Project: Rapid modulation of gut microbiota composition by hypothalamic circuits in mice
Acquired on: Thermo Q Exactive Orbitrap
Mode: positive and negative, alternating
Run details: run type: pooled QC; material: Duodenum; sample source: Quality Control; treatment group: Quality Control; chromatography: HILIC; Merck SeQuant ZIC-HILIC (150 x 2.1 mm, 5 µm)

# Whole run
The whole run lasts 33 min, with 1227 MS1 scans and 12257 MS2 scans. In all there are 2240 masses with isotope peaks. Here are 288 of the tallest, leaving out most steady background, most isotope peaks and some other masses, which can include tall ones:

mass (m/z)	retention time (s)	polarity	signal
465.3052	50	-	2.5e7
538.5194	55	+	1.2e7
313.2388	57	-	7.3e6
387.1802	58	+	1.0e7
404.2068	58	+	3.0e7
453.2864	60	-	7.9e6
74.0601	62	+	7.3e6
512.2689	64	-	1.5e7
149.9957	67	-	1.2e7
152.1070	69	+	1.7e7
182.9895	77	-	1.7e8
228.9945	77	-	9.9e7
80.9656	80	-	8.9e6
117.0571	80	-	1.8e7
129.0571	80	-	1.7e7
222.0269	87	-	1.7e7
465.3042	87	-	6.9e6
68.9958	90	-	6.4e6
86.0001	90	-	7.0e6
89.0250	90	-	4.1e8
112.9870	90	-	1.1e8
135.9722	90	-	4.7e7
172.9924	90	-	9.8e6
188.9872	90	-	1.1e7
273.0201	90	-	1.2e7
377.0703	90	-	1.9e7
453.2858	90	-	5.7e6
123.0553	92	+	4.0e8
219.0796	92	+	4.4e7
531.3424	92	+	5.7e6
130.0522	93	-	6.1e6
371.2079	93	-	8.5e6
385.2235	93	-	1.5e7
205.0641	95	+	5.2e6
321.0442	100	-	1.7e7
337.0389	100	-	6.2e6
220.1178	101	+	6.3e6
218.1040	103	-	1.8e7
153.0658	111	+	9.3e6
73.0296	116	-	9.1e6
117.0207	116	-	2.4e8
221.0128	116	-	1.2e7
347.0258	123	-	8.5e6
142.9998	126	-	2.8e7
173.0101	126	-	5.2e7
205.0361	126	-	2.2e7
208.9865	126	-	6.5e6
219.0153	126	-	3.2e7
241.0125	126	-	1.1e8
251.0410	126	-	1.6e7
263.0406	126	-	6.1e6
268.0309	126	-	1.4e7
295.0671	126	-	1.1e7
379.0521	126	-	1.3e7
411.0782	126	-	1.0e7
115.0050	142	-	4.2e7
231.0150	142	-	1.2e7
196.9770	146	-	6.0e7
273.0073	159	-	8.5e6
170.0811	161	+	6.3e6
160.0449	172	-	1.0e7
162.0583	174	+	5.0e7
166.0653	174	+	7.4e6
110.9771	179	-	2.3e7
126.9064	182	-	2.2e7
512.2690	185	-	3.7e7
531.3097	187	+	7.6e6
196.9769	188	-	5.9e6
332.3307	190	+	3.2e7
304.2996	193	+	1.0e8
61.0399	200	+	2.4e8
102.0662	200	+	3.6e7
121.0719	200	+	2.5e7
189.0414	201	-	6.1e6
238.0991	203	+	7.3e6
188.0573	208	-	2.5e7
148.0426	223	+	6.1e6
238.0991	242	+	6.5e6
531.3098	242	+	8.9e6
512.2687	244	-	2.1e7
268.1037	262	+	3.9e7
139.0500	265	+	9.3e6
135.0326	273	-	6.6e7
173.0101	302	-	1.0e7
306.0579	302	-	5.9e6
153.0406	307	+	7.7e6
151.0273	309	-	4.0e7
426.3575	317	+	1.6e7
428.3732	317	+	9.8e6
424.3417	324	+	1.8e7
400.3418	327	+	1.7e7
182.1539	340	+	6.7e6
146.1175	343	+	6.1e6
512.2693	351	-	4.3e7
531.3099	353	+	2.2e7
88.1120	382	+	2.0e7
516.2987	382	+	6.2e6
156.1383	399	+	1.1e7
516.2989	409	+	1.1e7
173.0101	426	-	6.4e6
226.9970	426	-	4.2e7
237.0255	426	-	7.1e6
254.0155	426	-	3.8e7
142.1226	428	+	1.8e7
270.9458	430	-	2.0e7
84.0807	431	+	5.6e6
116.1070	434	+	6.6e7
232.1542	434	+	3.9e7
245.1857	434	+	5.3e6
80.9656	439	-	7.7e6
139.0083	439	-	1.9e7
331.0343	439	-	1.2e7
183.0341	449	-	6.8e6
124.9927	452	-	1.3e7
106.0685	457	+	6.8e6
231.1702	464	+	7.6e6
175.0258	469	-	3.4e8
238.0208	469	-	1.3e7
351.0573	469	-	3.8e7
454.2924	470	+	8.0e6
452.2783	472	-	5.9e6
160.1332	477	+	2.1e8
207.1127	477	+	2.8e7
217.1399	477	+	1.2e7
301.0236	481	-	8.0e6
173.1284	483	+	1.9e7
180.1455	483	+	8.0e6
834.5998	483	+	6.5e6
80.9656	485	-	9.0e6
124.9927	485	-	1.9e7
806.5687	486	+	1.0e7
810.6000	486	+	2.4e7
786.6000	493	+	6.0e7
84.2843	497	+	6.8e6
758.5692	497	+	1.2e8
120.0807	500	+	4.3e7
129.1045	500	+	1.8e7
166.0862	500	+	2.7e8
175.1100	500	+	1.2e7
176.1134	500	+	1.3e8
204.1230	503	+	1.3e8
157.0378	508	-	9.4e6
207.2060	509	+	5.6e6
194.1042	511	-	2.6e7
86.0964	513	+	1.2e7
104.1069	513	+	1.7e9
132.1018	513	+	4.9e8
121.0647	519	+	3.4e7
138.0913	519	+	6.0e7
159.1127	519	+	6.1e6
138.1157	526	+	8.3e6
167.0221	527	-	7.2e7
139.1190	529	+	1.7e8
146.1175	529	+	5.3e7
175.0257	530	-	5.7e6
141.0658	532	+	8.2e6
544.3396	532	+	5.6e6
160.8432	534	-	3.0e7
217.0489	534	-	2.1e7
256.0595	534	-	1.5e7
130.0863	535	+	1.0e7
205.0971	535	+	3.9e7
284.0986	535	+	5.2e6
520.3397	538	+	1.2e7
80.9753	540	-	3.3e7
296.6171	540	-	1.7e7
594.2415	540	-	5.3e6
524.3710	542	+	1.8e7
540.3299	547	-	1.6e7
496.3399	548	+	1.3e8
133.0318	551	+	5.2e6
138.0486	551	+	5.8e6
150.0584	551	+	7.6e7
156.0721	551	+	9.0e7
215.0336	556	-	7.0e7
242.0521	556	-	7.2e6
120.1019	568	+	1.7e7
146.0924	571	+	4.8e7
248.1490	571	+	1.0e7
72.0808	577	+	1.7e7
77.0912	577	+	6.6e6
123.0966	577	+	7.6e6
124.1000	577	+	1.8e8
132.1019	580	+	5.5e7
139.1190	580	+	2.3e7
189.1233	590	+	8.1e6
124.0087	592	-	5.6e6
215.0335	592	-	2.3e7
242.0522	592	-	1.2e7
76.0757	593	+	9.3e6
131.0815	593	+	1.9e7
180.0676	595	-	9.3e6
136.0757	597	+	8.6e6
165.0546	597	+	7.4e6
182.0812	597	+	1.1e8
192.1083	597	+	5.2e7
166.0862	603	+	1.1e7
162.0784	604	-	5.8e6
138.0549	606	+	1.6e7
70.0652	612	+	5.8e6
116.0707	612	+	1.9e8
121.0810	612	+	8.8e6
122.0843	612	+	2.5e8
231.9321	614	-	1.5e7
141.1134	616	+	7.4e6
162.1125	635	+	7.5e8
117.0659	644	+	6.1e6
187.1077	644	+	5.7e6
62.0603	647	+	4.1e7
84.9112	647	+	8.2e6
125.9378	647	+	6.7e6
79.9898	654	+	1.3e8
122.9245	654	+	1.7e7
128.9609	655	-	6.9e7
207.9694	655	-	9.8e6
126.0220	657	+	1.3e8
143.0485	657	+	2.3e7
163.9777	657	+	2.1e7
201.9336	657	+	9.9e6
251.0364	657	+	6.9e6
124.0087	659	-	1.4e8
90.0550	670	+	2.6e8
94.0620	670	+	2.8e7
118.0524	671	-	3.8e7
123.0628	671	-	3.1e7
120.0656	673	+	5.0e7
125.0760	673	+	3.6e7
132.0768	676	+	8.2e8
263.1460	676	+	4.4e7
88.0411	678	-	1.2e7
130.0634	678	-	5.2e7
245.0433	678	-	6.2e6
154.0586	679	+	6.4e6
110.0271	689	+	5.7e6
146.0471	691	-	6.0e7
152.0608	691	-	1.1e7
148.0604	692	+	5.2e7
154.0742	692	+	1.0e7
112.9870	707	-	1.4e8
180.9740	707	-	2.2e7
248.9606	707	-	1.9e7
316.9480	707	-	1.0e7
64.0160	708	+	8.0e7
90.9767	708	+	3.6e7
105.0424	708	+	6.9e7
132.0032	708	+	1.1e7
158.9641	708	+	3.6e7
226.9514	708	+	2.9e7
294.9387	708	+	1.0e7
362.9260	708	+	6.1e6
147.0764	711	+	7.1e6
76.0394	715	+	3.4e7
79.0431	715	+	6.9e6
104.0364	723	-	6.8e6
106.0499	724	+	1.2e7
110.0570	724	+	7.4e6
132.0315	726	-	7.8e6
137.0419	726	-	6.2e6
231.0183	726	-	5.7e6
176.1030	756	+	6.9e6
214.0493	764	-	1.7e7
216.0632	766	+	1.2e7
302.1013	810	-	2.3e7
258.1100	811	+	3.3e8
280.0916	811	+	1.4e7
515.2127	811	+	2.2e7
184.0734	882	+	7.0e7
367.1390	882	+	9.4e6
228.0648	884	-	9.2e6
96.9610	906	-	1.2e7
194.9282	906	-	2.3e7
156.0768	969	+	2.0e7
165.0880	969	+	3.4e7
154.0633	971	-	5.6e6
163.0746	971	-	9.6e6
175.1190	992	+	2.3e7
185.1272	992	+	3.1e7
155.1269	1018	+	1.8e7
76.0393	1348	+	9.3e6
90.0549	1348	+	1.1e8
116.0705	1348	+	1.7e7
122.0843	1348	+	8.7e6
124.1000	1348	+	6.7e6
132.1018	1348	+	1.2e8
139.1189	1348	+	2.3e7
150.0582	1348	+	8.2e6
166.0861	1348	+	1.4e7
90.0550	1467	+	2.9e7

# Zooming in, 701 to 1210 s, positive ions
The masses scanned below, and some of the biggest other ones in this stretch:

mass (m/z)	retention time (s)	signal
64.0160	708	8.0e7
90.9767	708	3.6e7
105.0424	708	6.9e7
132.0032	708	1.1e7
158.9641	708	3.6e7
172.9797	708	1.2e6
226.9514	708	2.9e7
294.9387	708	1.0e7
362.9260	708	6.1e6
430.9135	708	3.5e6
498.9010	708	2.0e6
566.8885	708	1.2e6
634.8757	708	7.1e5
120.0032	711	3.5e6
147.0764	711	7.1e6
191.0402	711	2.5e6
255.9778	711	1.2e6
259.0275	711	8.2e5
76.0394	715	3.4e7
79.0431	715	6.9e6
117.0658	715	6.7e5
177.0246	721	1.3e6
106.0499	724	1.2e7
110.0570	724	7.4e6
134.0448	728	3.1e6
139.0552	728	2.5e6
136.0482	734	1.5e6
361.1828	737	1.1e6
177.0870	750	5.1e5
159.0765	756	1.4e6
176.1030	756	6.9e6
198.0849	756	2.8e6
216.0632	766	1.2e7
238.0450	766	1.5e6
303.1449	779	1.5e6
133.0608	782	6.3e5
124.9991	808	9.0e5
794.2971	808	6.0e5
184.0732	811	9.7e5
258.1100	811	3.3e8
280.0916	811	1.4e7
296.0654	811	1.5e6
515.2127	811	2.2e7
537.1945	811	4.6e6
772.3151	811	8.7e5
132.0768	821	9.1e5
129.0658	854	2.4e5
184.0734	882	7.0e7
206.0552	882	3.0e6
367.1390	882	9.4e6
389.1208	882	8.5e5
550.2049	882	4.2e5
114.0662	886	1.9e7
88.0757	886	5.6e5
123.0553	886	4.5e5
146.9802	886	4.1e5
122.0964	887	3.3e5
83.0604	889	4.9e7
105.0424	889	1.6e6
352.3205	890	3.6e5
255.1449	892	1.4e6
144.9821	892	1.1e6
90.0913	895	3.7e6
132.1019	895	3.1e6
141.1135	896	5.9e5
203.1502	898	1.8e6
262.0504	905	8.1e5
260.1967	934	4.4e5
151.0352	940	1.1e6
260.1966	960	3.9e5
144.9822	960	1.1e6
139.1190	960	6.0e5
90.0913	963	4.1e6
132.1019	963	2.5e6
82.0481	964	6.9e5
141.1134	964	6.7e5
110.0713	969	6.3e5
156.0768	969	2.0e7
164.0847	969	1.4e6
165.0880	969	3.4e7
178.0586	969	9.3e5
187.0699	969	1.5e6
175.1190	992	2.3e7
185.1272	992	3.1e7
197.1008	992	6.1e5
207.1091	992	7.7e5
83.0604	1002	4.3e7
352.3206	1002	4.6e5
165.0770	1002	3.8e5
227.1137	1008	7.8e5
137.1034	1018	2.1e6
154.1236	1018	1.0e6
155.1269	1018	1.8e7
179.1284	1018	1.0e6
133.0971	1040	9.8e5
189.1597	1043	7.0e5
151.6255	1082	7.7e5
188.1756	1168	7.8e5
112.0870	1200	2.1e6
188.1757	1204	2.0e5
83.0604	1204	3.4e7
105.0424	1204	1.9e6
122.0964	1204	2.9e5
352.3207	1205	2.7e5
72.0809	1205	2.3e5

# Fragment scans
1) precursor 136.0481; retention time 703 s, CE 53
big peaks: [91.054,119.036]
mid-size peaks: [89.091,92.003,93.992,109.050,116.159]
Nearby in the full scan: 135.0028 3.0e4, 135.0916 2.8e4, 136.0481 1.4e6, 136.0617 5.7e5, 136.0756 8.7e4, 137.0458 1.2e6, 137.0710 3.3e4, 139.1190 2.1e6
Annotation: No confident formula. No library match.

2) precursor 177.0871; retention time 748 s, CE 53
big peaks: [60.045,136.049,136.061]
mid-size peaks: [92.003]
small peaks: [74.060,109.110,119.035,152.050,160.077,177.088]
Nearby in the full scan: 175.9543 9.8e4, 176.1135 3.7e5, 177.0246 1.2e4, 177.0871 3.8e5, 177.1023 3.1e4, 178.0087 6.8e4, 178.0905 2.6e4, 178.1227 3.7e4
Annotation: The ion is C6H13N2O4+. (p = 1.00). Likely class: Carboxylic acids and derivatives.
Assigned peaks: 177.088: precursor; 136.061: C4H10NO4+ (loss of C2H3N); 74.060: C3H8NO+ (loss of C3H5NO3); 60.045: C2H6NO+ (loss of C4H7NO3)

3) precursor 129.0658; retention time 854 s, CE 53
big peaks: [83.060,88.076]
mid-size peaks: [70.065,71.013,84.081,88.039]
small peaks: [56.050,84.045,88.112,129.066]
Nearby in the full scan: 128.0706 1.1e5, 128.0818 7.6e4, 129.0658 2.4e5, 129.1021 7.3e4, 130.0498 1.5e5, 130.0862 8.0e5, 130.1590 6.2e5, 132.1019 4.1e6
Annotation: C5H9N2O2+; most likely C5H8N2O2 as [M+H]+. No structure assigned.

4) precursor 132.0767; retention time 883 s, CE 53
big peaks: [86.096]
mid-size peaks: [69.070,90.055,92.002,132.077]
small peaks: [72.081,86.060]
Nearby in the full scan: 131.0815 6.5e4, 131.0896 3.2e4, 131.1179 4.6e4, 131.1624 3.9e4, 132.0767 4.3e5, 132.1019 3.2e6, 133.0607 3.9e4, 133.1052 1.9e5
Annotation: The ion is C4H10N3O2+. Much of the strong signal is not assigned to this ion. The spectrum may be mixed.

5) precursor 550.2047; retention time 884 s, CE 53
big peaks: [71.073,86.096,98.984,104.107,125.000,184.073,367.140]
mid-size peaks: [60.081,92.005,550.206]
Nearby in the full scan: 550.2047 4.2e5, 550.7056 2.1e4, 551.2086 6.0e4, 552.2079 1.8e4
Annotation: No confident formula. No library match.

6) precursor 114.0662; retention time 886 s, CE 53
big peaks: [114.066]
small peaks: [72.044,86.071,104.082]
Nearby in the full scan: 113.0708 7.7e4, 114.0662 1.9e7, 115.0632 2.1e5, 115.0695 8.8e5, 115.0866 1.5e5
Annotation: Likely Creatinine, CN1CC(=O)NC1=N (C4H7N3O, [M+H]+). (p = 0.71).
Candidates, with the chance of each: Creatinine, CN1CC(=O)NC1=N as [M+H]+: 0.71; Creatine, CN(CC(=O)O)C(=N)N as [M+H-H2O]+: 0.05; none of these: 0.24
Assigned peaks: 114.066: precursor; 86.071: C3H8N3+ (loss of CO); 72.044: C3H6NO+ (loss of CH2N2)

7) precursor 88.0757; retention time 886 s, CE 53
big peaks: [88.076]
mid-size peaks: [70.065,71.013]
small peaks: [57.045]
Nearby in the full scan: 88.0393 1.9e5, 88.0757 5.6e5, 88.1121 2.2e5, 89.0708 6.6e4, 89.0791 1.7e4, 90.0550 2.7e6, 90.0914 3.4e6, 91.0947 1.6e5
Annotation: C4H10NO+; most likely C4H9NO as [M+H]+. No structure assigned. (p = 0.81).
Candidates for C4H9NO [M+H]+, with the chance of each: 2-(1-Aziridinyl)ethanol, OCCN1CC1: 0.26; 2-aminobut-3-en-2-ol, C=CC(C)(N)O: 0.04; 3-aminobut-3-en-2-ol, C=C(N)C(C)O: 0.03; none of these: 0.67
Assigned peaks: 88.076: precursor; 70.065: C4H8N+ (loss of H2O)

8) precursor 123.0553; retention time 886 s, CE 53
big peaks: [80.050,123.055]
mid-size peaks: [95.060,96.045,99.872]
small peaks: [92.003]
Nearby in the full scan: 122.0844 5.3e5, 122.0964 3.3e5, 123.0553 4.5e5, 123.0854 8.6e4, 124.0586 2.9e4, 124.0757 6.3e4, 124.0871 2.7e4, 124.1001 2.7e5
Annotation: Likely Nicotinamide, NC(=O)c1cccnc1 (C6H6N2O, [M+H]+). (p = 0.88). Likely class: Pyridines and derivatives.
Candidates for C6H6N2O [M+H]+, with the chance of each: Nicotinamide, NC(=O)c1cccnc1: 0.88; Isonicotinamide, NC(=O)c1ccncc1: 0.04; none of these: 0.08
Assigned peaks: 123.055: precursor; 96.045: C5H6NO+ (loss of HCN); 95.060: C5H7N2+ (loss of CO); 80.050: C5H6N+ (loss of HNCO)

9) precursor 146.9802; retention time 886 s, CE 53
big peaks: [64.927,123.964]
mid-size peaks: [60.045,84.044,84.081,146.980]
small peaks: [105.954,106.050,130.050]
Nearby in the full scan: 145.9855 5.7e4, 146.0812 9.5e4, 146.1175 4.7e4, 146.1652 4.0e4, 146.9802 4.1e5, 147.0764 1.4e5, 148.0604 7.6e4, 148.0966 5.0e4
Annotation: Reads as inorganic or metal-containing ion. (p = 0.80)

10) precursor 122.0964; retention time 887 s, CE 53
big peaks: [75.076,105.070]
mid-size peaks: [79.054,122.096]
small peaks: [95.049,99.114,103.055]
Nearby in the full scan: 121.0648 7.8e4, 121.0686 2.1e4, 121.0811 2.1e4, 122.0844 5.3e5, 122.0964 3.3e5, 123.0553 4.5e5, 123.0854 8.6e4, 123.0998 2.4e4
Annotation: The ion is C8H12N+. Much of the strong signal is not assigned to this ion. The spectrum may be mixed.

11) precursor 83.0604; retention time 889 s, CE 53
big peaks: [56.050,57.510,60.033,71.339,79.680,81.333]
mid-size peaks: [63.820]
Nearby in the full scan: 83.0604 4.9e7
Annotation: C4H7N2+; most likely C4H6N2 as [M+H]+. No structure assigned. Much of the strong signal is not assigned to this ion.

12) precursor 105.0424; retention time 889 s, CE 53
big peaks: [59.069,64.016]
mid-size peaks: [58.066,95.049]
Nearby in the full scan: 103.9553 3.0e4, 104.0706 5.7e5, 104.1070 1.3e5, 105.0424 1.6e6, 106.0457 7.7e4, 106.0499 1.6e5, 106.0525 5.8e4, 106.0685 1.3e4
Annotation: The ion is C4H6N2Na+. This ion alone may not settle the call.

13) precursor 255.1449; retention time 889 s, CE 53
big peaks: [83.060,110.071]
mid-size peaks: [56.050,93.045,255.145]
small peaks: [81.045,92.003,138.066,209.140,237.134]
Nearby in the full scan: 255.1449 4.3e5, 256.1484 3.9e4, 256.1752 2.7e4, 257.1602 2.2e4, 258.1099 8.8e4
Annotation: [M+H]+ of C11H18N4O3; probably histidyl-dl-valine, CC(C)C(NC(=O)C(N)Cc1cnc[nH]1)C(=O)O or a near isomer. (p = 0.77). Likely class: Carboxylic acids and derivatives.
Candidates for C11H18N4O3 [M+H]+, with the chance of each: histidyl-dl-valine, CC(C)C(NC(=O)C(N)Cc1cnc[nH]1)C(=O)O: 0.27; valylhistidine, CC(C)C(N)C(=O)NC(Cc1cnc[nH]1)C(=O)O: 0.04; none of these: 0.69
Assigned peaks: 255.145: precursor; 209.140: C10H17N4O+ (loss of CH2O2); 110.071: C5H8N3+ (loss of C6H11NO3); 93.045: C5H5N2+ (loss of C6H14N2O3); 83.060: C4H7N2+ (loss of C7H12N2O3); 81.045: C4H5N2+ (loss of C7H14N2O3); 56.050: C3H6N+ (loss of C8H13N3O3)

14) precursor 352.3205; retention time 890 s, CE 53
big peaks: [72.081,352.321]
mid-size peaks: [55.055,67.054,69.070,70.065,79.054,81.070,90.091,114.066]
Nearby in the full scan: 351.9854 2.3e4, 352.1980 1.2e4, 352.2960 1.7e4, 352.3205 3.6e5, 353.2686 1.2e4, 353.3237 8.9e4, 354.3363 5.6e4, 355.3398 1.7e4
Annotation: [M+H]+ of C22H41NO2; a weak lead is 2-(dimethylamino)ethyl (9Z,12Z)-octadeca-9,12-dienoate, CCCCCC=CCC=CCCCCCCCC(=O)OCCN(C)C or something close to it. (p = 0.56). Likely class: Fatty Acyls.
Assigned peaks: 352.321: precursor; 90.091: C4H12NO+; 81.070: C6H9+; 79.054: C6H7+; 72.081: C4H10N+; 70.065: C4H8N+; 69.070: C5H9+; 67.054: C5H7+; 55.055: C4H7+

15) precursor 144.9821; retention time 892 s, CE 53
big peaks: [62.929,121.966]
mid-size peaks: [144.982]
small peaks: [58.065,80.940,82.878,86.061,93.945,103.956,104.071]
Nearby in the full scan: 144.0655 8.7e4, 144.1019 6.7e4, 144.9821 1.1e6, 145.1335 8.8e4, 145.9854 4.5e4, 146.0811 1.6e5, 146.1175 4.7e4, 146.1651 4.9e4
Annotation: Reads as inorganic or metal-containing ion. (p = 0.80)

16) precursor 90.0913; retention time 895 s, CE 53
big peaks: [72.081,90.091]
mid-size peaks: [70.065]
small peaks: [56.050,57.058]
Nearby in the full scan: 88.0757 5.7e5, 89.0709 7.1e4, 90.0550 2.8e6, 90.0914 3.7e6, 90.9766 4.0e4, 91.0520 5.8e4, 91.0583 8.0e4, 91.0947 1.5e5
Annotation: Likely Dimethylethanolamine, CN(C)CCO (C4H11NO, [M+H]+). (p = 0.77). Likely class: Organonitrogen compounds.
Candidates for C4H11NO [M+H]+, with the chance of each: Dimethylethanolamine, CN(C)CCO: 0.77; none of these: 0.23
Assigned peaks: 90.091: precursor; 72.081: C4H10N+ (loss of H2O)

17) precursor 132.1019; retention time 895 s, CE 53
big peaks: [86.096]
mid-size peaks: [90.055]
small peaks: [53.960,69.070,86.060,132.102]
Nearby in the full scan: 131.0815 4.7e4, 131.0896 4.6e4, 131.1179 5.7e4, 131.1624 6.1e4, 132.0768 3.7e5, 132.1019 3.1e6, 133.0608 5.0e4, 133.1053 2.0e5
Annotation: [M+H]+ of C6H13NO2; a weak lead is Leucine, CC(C)CC(N)C(=O)O or something close to it. (p = 0.55). Likely class: Carboxylic acids and derivatives.
Assigned peaks: 132.102: precursor; 90.055: C3H8NO2+ (loss of C3H6); 86.096: C5H12N+ (loss of CH2O2); 69.070: C5H9+ (loss of CH5NO2)

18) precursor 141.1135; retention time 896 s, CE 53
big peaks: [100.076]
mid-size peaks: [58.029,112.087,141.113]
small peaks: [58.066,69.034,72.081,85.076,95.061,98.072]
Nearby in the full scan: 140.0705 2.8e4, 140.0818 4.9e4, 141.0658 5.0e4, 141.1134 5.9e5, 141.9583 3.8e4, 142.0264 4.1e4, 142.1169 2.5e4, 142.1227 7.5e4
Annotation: The ion is C6H13N4+.

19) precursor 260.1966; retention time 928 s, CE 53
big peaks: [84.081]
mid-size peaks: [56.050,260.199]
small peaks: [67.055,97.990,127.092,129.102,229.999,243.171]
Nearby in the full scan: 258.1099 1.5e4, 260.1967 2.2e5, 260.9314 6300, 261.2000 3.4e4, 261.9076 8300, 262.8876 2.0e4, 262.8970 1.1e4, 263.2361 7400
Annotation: [M+H]+ of C12H25N3O3; probably H-Lys-Leu-OH, CC(C)CC(NC(=O)C(N)CCCCN)C(=O)O or a near isomer. (p = 0.70). Likely class: Carboxylic acids and derivatives.
Assigned peaks: 260.199: precursor; 243.171: C12H23N2O3+ (loss of NH3); 129.102: C6H13N2O+ (loss of C6H13NO2); 84.081: C5H10N+ (loss of C7H16N2O3); 56.050: C3H6N+

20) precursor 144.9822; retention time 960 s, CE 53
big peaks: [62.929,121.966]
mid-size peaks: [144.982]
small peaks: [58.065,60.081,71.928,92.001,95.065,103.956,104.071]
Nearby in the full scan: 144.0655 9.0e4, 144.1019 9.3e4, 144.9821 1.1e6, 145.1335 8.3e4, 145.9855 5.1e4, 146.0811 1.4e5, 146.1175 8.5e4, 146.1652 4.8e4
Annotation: Reads as inorganic or metal-containing ion. (p = 0.80)

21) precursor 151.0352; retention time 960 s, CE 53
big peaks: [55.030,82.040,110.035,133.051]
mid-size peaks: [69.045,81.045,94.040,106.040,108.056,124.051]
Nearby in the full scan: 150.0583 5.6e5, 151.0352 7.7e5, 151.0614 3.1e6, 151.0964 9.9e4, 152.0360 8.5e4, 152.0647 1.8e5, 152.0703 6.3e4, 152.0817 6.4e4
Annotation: No confident formula. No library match. The spectrum may be mixed.

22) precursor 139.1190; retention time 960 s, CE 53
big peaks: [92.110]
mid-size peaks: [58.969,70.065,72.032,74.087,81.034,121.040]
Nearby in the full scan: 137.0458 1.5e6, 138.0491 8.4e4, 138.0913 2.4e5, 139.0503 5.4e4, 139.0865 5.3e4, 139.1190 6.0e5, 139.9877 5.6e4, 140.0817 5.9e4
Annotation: No confident formula. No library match.

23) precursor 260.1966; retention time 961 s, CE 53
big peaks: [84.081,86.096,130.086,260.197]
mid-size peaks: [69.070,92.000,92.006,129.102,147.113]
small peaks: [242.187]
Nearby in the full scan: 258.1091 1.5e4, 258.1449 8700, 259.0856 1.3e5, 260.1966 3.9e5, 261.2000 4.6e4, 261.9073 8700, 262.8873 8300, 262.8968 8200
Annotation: C12H26N3O3+; most likely C12H25N3O3 as [M+H]+. No structure assigned. (p = 0.96). Likely class: Carboxylic acids and derivatives.
Candidates for C12H25N3O3 [M+H]+, with the chance of each: isoleucyl-lysine, CCC(C)C(N)C(=O)NC(CCCCN)C(=O)O: 0.20; leucyllysine, CC(C)CC(N)C(=O)NC(CCCCN)C(=O)O: 0.12; none of these: 0.68
Assigned peaks: 260.197: precursor; 242.187: C12H24N3O2+ (loss of H2O); 147.113: C6H15N2O2+ (loss of C6H11NO); 130.086: C6H12NO2+ (loss of C6H14N2O); 129.102: C6H13N2O+ (loss of C6H13NO2); 86.096: C5H12N+ (loss of C7H14N2O3); 84.081: C5H10N+ (loss of C7H16N2O3); 69.070: C5H9+ (loss of C7H17N3O3)

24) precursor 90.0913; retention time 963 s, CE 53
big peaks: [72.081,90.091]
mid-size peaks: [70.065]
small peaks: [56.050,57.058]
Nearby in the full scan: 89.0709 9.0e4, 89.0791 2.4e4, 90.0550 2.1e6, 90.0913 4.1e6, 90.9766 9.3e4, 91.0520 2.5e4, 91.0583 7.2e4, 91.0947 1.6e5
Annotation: Likely Dimethylethanolamine, CN(C)CCO (C4H11NO, [M+H]+). (p = 0.77). Likely class: Organonitrogen compounds.
Candidates for C4H11NO [M+H]+, with the chance of each: Dimethylethanolamine, CN(C)CCO: 0.77; none of these: 0.23
Assigned peaks: 90.091: precursor; 72.081: C4H10N+ (loss of H2O)

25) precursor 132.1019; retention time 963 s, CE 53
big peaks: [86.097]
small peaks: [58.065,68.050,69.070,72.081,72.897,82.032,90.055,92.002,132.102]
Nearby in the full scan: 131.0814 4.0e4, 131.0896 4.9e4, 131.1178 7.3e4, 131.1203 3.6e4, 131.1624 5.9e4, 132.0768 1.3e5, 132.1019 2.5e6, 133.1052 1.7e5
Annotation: [M+H]+ of C6H13NO2; a weak lead is Leucine, CC(C)CC(N)C(=O)O or something close to it. (p = 0.53). Likely class: Carboxylic acids and derivatives.
Candidates for C6H13NO2 [M+H]+, with the chance of each: Leucine, CC(C)CC(N)C(=O)O: 0.27; Isoleucine, CCC(C)C(N)C(=O)O: 0.09; none of these: 0.64
Assigned peaks: 132.102: precursor; 90.055: C3H8NO2+ (loss of C3H6); 86.097: C5H12N+ (loss of CH2O2); 72.081: C4H10N+ (loss of C2H4O2); 69.070: C5H9+ (loss of CH5NO2); 58.065: C3H8N+ (loss of C3H6O2)

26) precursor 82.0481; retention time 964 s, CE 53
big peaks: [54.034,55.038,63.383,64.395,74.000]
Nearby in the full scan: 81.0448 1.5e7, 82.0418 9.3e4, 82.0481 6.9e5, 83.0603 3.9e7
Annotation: The ion is C4H5N2+. What was isolated is the M+1 isotope of that ion.

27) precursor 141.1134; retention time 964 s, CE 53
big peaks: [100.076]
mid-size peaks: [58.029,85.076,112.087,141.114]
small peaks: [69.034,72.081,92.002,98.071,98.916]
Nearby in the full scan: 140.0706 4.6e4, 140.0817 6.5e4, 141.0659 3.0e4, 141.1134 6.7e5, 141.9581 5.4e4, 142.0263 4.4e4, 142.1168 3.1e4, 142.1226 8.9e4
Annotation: The ion is C6H13N4+.

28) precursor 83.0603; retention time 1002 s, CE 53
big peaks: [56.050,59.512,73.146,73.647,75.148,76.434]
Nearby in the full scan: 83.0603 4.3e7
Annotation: The ion is C4H7N2+. This scan alone may not settle the call. Much of the strong signal is not assigned to this ion.

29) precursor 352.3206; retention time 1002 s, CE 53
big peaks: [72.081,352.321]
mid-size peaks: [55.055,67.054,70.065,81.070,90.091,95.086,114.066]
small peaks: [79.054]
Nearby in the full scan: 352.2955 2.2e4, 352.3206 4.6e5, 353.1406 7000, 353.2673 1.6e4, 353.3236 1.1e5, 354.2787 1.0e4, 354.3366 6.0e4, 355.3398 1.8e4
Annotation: [M+H]+ of C22H41NO2; a weak lead is 2-(dimethylamino)ethyl (9Z,12Z)-octadeca-9,12-dienoate, CCCCCC=CCC=CCCCCCCCC(=O)OCCN(C)C or something close to it. (p = 0.55). Likely class: Fatty Acyls.
Assigned peaks: 352.321: precursor; 95.086: C7H11+; 90.091: C4H12NO+; 81.070: C6H9+; 79.054: C6H7+; 72.081: C4H10N+; 70.065: C4H8N+; 67.054: C5H7+; 55.055: C4H7+

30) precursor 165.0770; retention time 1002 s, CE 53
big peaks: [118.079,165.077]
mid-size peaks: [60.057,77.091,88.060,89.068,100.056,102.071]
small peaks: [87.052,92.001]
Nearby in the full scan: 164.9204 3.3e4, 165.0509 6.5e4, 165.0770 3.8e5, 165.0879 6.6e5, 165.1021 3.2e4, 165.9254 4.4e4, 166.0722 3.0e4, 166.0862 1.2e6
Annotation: Tentative composition C7H9N4O+. The call may need more than this one scan. Much of the strong signal is not assigned to this ion. The spectrum may be mixed.

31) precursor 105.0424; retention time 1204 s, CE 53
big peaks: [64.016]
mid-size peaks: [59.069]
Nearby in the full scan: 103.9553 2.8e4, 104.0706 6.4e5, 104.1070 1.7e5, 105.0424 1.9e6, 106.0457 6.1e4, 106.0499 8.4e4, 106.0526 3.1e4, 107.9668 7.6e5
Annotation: Tentative composition C4H6N2Na+. (p = 0.65).
Assigned peaks: 64.016: C2H3NNa+ (loss of C2H3N)

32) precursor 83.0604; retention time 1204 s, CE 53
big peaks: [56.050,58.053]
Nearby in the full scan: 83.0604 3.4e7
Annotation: The ion is C4H7N2+. This scan alone may not settle the call. (p = 0.98).
Candidates for C4H6N2 [M+H]+, with the chance of each: Fomepizole, Cc1cn[nH]c1: 0.14; 1-Methylimidazole, Cn1ccnc1: 0.04; none of these: 0.82
Assigned peaks: 56.050: C3H6N+ (loss of HCN)

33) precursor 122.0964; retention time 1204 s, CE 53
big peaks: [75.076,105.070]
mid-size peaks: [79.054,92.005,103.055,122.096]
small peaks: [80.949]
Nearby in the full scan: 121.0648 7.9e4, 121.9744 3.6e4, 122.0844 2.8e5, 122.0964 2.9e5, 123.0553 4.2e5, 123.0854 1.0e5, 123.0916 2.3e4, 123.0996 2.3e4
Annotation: The ion is C8H12N+. Much of the strong signal is not assigned to this ion. The spectrum may be mixed.

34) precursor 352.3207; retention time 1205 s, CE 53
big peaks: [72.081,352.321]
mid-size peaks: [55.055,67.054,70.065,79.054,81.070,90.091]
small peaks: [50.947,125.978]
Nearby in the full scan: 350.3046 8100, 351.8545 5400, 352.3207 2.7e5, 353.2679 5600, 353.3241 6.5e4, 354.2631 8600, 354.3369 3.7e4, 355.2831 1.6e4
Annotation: [M+H]+ of C22H41NO2; a weak lead is 2-(dimethylamino)ethyl (9Z,12Z)-octadeca-9,12-dienoate, CCCCCC=CCC=CCCCCCCCC(=O)OCCN(C)C or something close to it. (p = 0.55). Likely class: Fatty Acyls.
Assigned peaks: 352.321: precursor; 90.091: C4H12NO+; 81.070: C6H9+; 79.054: C6H7+; 72.081: C4H10N+; 70.065: C4H8N+; 67.054: C5H7+; 55.055: C4H7+

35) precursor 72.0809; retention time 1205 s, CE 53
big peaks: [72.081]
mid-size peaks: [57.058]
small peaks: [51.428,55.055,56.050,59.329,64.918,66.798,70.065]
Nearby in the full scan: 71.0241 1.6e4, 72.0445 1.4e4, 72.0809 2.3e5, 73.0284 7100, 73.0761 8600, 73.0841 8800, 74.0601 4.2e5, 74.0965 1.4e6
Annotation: The ion is C4H10N+. Possibly formed in the source. (p = 1.00).
Assigned peaks: 72.081: precursor; 56.050: C3H6N+ (loss of CH4); 55.055: C4H7+ (loss of NH3)

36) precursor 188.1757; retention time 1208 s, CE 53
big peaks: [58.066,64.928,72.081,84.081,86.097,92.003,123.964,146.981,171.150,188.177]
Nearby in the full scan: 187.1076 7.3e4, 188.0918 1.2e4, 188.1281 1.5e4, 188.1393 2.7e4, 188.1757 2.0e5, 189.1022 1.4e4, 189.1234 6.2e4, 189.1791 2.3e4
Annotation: Best structure, with high confidence: N8-Acetylspermidine, CC(=O)NCCCCNCCCN (C9H21N3O, [M+H]+). (p = 0.95). Likely class: Carboximidic acids and derivatives.
Candidates for C9H21N3O [M+H]+, with the chance of each: N8-Acetylspermidine, CC(=O)NCCCCNCCCN: 0.95; none of these: 0.05
Assigned peaks: 188.177: precursor; 171.150: C9H19N2O+ (loss of NH3); 86.097: C5H12N+ (loss of C4H10N2O); 84.081: C5H10N+ (loss of C4H12N2O); 72.081: C4H10N+ (loss of C5H12N2O); 58.066: C3H8N+ (loss of C6H14N2O)

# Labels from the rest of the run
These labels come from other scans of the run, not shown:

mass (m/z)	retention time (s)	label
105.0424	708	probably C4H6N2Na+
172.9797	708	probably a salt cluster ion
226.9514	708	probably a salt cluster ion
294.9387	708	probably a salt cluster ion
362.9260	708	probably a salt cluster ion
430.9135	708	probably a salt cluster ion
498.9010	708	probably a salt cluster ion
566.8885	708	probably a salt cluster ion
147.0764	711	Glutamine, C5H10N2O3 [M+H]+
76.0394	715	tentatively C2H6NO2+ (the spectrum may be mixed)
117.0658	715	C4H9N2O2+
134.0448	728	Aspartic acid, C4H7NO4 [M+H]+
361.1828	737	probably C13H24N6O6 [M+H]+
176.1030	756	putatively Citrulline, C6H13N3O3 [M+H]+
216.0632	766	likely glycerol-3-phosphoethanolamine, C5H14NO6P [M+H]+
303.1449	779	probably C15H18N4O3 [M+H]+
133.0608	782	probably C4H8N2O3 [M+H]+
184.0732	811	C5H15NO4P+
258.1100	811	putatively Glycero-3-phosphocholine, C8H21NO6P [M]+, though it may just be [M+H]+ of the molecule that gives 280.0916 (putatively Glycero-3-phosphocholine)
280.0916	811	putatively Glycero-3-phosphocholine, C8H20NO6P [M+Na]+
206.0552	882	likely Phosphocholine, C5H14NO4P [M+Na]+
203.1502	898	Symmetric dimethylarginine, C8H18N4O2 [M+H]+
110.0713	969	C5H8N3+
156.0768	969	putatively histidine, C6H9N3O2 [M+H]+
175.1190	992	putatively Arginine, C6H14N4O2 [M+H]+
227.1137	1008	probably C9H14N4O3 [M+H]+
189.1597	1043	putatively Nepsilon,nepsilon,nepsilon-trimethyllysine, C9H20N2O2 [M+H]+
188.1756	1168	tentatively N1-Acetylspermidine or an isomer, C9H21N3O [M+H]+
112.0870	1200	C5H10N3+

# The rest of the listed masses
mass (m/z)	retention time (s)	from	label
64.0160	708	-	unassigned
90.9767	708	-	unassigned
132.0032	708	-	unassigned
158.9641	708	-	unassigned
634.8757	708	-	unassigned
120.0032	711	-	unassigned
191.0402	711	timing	probably [M+2Na-H]+ of the molecule that gives 147.0764 (Glutamine)
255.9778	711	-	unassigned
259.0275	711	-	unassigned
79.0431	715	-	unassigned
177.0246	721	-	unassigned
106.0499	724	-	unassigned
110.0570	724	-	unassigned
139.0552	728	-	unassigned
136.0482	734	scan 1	unassigned
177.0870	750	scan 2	C6H13N2O4+
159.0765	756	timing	probably [M+H-NH3]+ of the molecule that gives 176.1030 (putatively Citrulline)
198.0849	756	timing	probably [M+Na]+ of the molecule that gives 176.1030 (putatively Citrulline)
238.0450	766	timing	probably [M+Na]+ of the molecule that gives 216.0632 (likely glycerol-3-phosphoethanolamine)
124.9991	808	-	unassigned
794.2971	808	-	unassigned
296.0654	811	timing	probably [M+K]+ of the molecule that gives 280.0916 (putatively Glycero-3-phosphocholine)
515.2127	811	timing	probably [2M+H]+ of the molecule that gives 280.0916 (putatively Glycero-3-phosphocholine)
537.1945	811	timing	probably [2M+Na]+ of the molecule that gives 280.0916 (putatively Glycero-3-phosphocholine)
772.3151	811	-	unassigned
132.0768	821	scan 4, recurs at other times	probably C4H10N3O2+ (the spectrum may be mixed) (perhaps background, or a peak's tail)
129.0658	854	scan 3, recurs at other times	probably C5H8N2O2 [M+H]+ (perhaps background, or a peak's tail)
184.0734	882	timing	probably [M+H]+ of the molecule that gives 206.0552 (likely Phosphocholine)
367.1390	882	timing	probably [2M+H]+ of the molecule that gives 206.0552 (likely Phosphocholine)
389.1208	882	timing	probably [2M+Na]+ of the molecule that gives 206.0552 (likely Phosphocholine)
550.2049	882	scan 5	unassigned
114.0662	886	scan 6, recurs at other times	likely Creatinine, C4H7N3O [M+H]+ (perhaps background, or a peak's tail)
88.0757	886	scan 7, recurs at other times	probably C4H9NO [M+H]+ (perhaps background, or a peak's tail)
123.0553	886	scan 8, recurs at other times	likely Nicotinamide, C6H6N2O [M+H]+ (perhaps background, or a peak's tail)
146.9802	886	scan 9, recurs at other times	probably an inorganic or metal-containing ion (perhaps background, or a peak's tail)
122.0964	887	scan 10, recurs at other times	probably C8H12N+ (the spectrum may be mixed) (perhaps background, or a peak's tail)
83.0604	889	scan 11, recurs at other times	probably C4H6N2 [M+H]+ (the spectrum may be mixed) (perhaps background, or a peak's tail)
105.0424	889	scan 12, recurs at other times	probably C4H6N2Na+ (perhaps background, or a peak's tail)
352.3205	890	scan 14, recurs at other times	tentatively 2-(dimethylamino)ethyl (9Z,12Z)-octadeca-9,12-dienoate or an isomer, C22H41NO2 [M+H]+ (perhaps background, or a peak's tail)
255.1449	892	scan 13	likely histidyl-dl-valine or an isomer, C11H18N4O3 [M+H]+
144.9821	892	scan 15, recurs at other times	probably an inorganic or metal-containing ion (perhaps background, or a peak's tail)
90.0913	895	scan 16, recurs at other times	likely Dimethylethanolamine, C4H11NO [M+H]+ (perhaps background, or a peak's tail)
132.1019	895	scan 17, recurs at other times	tentatively Leucine or an isomer, C6H13NO2 [M+H]+ (perhaps background, or a peak's tail)
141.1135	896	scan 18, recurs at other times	probably C6H13N4+ (perhaps background, or a peak's tail)
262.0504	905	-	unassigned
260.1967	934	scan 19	likely H-Lys-Leu-OH or an isomer, C12H25N3O3 [M+H]+
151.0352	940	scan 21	unassigned
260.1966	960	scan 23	probably C12H25N3O3 [M+H]+
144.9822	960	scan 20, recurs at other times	probably an inorganic or metal-containing ion (perhaps background, or a peak's tail)
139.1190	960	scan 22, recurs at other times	unassigned (perhaps background, or a peak's tail)
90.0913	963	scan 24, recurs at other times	likely Dimethylethanolamine, C4H11NO [M+H]+ (perhaps background, or a peak's tail)
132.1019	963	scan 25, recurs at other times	tentatively Leucine or an isomer, C6H13NO2 [M+H]+ (perhaps background, or a peak's tail)
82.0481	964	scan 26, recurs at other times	perhaps an isotope peak of C4H5N2+ (perhaps background, or a peak's tail)
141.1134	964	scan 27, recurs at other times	probably C6H13N4+ (perhaps background, or a peak's tail)
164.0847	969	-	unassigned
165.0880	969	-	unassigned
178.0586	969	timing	probably [M+Na]+ of the molecule that gives 156.0768 (putatively histidine)
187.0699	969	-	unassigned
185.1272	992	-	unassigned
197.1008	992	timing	probably [M+Na]+ of the molecule that gives 175.1190 (putatively Arginine)
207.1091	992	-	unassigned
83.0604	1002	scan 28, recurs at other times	probably C4H7N2+ (the spectrum may be mixed) (perhaps background, or a peak's tail)
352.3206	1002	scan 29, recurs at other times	tentatively 2-(dimethylamino)ethyl (9Z,12Z)-octadeca-9,12-dienoate or an isomer, C22H41NO2 [M+H]+ (perhaps background, or a peak's tail)
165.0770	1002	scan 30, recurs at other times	tentatively C7H9N4O+ (the spectrum may be mixed) (perhaps background, or a peak's tail)
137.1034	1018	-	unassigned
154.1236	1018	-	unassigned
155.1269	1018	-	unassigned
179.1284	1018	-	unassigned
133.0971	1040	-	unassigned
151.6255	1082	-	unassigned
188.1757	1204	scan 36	N8-Acetylspermidine, C9H21N3O [M+H]+
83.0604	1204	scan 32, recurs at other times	probably C4H7N2+ (perhaps background, or a peak's tail)
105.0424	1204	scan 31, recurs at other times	tentatively C4H6N2Na+ (perhaps background, or a peak's tail)
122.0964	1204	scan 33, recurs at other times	probably C8H12N+ (the spectrum may be mixed) (perhaps background, or a peak's tail)
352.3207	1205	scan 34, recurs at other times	tentatively 2-(dimethylamino)ethyl (9Z,12Z)-octadeca-9,12-dienoate or an isomer, C22H41NO2 [M+H]+ (perhaps background, or a peak's tail)
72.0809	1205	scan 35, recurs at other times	C4H10N+ (perhaps background, or a peak's tail)

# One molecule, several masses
- At 711 s, 2 masses probably come from one molecule, Glutamine (C5H10N2O3): 147.0764 [M+H]+ and 191.0402 [M+2Na-H]+.
- At 756 s, 3 masses probably come from one molecule, putatively Citrulline (C6H13N3O3): 176.1030 [M+H]+, 198.0849 [M+Na]+ and 159.0765 [M+H-NH3]+.
- At 766 s, 2 masses probably come from one molecule, likely glycerol-3-phosphoethanolamine (C5H14NO6P): 216.0632 [M+H]+ and 238.0450 [M+Na]+.
- At 811 s, 4 masses probably come from one molecule, putatively Glycero-3-phosphocholine (C8H20NO6P): 280.0916 [M+Na]+, 296.0654 [M+K]+, 515.2127 [2M+H]+ and 537.1945 [2M+Na]+.
- At 882 s, 4 masses probably come from one molecule, likely Phosphocholine (C5H14NO4P): 206.0552 [M+Na]+, 184.0734 [M+H]+, 367.1390 [2M+H]+ and 389.1208 [2M+Na]+.
- At 969 s, 2 masses probably come from one molecule, putatively histidine (C6H9N3O2): 156.0768 [M+H]+ and 178.0586 [M+Na]+.
- At 992 s, 2 masses probably come from one molecule, putatively Arginine (C6H14N4O2): 175.1190 [M+H]+ and 197.1008 [M+Na]+.